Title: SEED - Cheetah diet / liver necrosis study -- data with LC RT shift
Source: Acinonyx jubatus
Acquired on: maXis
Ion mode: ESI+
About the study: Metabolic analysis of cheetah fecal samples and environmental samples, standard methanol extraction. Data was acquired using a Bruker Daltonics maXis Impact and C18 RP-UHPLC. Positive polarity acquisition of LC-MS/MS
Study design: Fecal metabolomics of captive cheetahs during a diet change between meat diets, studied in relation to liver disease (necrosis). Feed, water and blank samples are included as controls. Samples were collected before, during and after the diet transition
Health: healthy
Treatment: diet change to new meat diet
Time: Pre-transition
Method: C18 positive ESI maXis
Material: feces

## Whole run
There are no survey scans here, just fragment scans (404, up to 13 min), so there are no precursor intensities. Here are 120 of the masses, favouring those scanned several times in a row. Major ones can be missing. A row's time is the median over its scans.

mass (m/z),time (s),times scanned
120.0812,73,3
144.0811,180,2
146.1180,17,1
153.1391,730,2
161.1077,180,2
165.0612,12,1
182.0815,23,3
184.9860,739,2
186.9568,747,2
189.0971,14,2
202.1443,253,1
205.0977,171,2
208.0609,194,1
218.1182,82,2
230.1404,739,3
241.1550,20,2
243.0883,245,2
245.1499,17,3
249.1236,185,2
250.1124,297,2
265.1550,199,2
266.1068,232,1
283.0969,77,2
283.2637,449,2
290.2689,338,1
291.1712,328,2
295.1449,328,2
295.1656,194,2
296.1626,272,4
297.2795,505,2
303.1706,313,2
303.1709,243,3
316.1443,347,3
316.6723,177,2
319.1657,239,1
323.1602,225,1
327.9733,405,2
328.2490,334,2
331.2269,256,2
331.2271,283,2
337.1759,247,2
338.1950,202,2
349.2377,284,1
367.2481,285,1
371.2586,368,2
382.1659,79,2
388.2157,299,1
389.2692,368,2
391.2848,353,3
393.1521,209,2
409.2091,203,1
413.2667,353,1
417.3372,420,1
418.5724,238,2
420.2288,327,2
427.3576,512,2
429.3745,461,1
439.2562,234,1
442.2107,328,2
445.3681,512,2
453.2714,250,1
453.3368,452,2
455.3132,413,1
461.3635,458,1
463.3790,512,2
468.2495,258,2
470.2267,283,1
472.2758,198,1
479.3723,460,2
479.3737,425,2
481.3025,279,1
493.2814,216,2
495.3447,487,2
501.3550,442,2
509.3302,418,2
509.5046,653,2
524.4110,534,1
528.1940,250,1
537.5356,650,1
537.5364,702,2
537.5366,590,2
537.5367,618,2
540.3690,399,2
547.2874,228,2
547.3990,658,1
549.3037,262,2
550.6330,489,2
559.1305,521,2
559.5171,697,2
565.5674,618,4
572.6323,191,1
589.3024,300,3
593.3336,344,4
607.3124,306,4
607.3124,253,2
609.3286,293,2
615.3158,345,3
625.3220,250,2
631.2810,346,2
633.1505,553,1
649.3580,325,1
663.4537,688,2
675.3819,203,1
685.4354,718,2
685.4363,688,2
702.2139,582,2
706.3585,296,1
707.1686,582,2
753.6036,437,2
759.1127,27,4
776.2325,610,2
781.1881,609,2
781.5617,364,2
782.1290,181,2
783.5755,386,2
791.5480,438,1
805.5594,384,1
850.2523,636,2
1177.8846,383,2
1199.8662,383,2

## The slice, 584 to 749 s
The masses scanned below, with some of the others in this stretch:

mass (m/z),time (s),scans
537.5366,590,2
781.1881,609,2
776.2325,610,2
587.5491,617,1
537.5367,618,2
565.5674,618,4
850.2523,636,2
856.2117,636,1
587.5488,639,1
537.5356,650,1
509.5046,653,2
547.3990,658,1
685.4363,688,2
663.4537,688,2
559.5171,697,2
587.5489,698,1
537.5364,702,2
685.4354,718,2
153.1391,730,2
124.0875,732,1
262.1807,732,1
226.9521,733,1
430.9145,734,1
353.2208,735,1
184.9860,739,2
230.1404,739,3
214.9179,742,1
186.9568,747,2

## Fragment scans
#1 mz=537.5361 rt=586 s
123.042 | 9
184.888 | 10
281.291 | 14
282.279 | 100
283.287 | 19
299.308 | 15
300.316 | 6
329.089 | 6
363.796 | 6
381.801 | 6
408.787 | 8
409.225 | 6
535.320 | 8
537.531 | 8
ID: [M+H]+ of C34H68N2O2; a weak lead is N-[2-(hexadecanoylamino)ethyl]hexadecanamide, CCCCCCCCCCCCCCCC(=O)NCCNC(=O)CCCCCCCCCCCCCCC or something close to it. Confidence 0.59. Class: Fatty Acyls. This scan alone may not settle the call.
Fragment ions:
- 282.279 C18H36NO+
- 537.531 precursor

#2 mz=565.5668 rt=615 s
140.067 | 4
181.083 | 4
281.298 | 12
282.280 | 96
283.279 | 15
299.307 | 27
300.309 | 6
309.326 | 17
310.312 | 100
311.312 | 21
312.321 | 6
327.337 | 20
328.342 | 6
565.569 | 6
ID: Best ion formula, uncertain: C36H73N2O2+. The call may need more than this one scan. Confidence 0.83.
Possible structures for C36H72N2O2 [M+H]+ (probability):
- N-[2-(hexadecanoylamino)ethyl]octadecanamide, CCCCCCCCCCCCCCCCCC(=O)NCCNC(=O)CCCCCCCCCCCCCCC 11%
- CCCCCCCCCCCCCCCC(=O)NCCN(CC)C(=O)CCCCCCCCCCCCCCC (in silico) 5%
- none of these 84%
Fragment ions:
- 282.280 C18H36NO+
- 299.307 C18H39N2O+
- 309.326 C20H41N2+
- 310.312 C20H40NO+
- 327.337 C20H43N2O+
- 565.569 precursor

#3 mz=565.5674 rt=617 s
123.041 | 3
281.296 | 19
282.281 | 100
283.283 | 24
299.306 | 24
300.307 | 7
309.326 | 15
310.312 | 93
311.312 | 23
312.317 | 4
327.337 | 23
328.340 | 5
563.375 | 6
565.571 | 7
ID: Likely N-[2-(hexadecanoylamino)ethyl]octadecanamide, CCCCCCCCCCCCCCCCCC(=O)NCCNC(=O)CCCCCCCCCCCCCCC or a close isomer (C36H72N2O2, [M+H]+). Confidence 0.73. Class: Fatty Acyls.
Fragment ions:
- 281.296 C18H37N2+
- 282.281 C18H36NO+
- 299.306 C18H39N2O+
- 310.312 C20H40NO+
- 327.337 C20H43N2O+
- 565.571 precursor

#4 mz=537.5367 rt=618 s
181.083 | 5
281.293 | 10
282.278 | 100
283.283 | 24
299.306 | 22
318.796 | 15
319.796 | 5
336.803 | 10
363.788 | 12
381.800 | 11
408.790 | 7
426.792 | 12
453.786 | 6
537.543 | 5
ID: Best ion formula, uncertain: C34H69N2O2+. This scan alone may not settle the call.

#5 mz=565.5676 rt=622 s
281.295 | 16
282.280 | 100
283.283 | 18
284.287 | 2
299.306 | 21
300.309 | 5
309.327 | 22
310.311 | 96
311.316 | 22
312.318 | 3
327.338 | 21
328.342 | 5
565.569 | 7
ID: Likely N-[2-(hexadecanoylamino)ethyl]octadecanamide, CCCCCCCCCCCCCCCCCC(=O)NCCNC(=O)CCCCCCCCCCCCCCC or a close isomer (C36H72N2O2, [M+H]+). Confidence 0.73.
Fragment ions:
- 281.295 C18H37N2+
- 282.280 C18H36NO+
- 299.306 C18H39N2O+
- 309.327 C20H41N2+
- 310.311 C20H40NO+
- 327.338 C20H43N2O+
- 565.569 precursor

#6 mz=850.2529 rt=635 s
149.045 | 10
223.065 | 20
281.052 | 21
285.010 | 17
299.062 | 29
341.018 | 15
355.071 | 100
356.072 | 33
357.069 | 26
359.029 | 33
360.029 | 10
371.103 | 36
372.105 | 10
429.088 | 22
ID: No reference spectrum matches. Formula: undetermined. By mass alone: 149.045 C5H9O5+.

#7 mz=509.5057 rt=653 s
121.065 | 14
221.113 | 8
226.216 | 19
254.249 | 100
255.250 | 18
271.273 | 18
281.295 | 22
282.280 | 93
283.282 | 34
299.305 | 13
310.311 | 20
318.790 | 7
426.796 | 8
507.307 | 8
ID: Likely formula C32H64N2O2 ([M+H]+, ion C32H65N2O2+). This scan alone may not settle the call. Confidence 0.71.
Possible structures for C32H64N2O2 [M+H]+ (probability):
- N-[2-(tetradecanoylamino)ethyl]hexadecanamide, CCCCCCCCCCCCCCCC(=O)NCCNC(=O)CCCCCCCCCCCCC 47%
- none of these 53%
Fragment ions:
- 121.065 C8H9O+
- 254.249 C16H32NO+
- 281.295 C18H37N2+
- 282.280 C18H36NO+
- 310.311 C20H40NO+ (C12H25NO lost)

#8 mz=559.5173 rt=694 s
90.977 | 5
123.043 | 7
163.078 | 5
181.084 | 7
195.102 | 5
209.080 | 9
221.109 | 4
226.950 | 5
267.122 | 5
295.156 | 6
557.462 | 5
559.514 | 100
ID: Likely inorganic or metal-containing ion. This scan alone may not settle the call. Confidence 0.77.

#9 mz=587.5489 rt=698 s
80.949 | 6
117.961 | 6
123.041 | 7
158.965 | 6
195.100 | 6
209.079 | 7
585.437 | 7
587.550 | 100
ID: Likely inorganic or metal-containing ion. This scan alone may not settle the call. Confidence 0.78.

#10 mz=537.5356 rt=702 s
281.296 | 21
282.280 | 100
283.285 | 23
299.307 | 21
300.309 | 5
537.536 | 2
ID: [M+H]+ of C34H68N2O2; a weak lead is N-[2-(hexadecanoylamino)ethyl]hexadecanamide, CCCCCCCCCCCCCCCC(=O)NCCNC(=O)CCCCCCCCCCCCCCC or something close to it. Confidence 0.68. Class: Fatty Acyls.
Fragment ions:
- 281.296 C18H37N2+
- 282.280 C18H36NO+
- 299.307 C18H39N2O+
- 537.536 precursor

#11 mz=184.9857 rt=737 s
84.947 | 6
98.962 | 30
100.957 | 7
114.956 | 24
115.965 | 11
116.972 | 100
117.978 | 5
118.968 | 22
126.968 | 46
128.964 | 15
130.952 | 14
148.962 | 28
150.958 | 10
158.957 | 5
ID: Likely inorganic or metal-containing ion. Confidence 0.80.

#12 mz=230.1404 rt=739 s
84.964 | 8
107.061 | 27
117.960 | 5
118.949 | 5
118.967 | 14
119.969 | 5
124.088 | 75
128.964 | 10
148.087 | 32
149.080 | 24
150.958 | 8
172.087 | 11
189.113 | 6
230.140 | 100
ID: Best ion formula, uncertain: C12H16N5+. This scan alone may not settle the call. Confidence 0.88.
Fragment ions:
- 107.061 C6H7N2+ (C6H9N3 lost)
- 124.088 C6H10N3+ (C6H6N2 lost)
- 148.087 C8H10N3+ (C4H6N2 lost)
- 172.087 C10H10N3+ (C2H6N2 lost)
- 189.113 C10H13N4+ (C2H3N lost)
- 230.140 precursor

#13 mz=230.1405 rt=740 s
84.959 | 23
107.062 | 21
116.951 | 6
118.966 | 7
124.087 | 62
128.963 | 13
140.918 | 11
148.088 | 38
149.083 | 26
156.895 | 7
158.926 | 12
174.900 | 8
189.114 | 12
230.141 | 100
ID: Best ion formula, uncertain: C12H16N5+. This scan alone may not settle the call. Confidence 0.88.
Fragment ions:
- 124.087 C6H10N3+ (C6H6N2 lost)
- 148.088 C8H10N3+ (C4H6N2 lost)
- 149.083 C7H9N4+ (C5H7N lost)
- 189.114 C10H13N4+ (C2H3N lost)
- 230.141 precursor

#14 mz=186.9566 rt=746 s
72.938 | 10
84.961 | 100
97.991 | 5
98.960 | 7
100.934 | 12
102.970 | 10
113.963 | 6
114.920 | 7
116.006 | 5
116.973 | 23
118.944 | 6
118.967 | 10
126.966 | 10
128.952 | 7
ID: Likely inorganic or metal-containing ion. Confidence 0.80.

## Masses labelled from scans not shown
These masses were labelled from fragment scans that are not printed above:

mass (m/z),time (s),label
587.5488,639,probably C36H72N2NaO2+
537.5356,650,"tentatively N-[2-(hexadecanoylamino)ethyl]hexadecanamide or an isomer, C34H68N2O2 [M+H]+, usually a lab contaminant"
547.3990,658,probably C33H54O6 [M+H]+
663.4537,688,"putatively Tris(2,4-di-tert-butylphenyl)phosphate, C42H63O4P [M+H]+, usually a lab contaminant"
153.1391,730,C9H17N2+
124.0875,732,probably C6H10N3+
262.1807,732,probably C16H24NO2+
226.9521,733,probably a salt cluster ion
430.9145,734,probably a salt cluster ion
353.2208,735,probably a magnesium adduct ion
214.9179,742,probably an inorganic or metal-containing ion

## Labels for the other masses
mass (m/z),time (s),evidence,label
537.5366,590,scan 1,"tentatively N-[2-(hexadecanoylamino)ethyl]hexadecanamide or an isomer, C34H68N2O2 [M+H]+, usually a lab contaminant"
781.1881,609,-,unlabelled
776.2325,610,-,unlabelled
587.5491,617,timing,"probably [M+Na]+ of the molecule that gives 565.5674 (likely N-[2-(hexadecanoylamino)ethyl]octadecanamide or an isomer), usually a lab contaminant"
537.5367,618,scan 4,tentatively C34H69N2O2+
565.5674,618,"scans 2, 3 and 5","likely N-[2-(hexadecanoylamino)ethyl]octadecanamide or an isomer, C36H72N2O2 [M+H]+, usually a lab contaminant"
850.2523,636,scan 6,unlabelled
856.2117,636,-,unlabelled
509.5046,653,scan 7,probably C32H64N2O2 [M+H]+
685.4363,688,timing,"probably [M+Na]+ of the molecule that gives 663.4537 (putatively Tris(2,4-di-tert-butylphenyl)phosphate), usually a lab contaminant"
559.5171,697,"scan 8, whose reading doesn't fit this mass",unlabelled
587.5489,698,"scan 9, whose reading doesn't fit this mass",unlabelled
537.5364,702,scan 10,"tentatively N-[2-(hexadecanoylamino)ethyl]hexadecanamide or an isomer, C34H68N2O2 [M+H]+, usually a lab contaminant"
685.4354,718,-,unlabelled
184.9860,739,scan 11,probably an inorganic or metal-containing ion
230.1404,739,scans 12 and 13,tentatively C12H16N5+
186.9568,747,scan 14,probably an inorganic or metal-containing ion

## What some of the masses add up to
- At 618 s, 2 masses probably come from one molecule, likely N-[2-(hexadecanoylamino)ethyl]octadecanamide or an isomer (C36H72N2O2), usually a lab contaminant: 565.5674 [M+H]+ and 587.5491 [M+Na]+.
- At 688 s, 2 masses probably come from one molecule, putatively Tris(2,4-di-tert-butylphenyl)phosphate (C42H63O4P), usually a lab contaminant: 663.4537 [M+H]+ and 685.4363 [M+Na]+.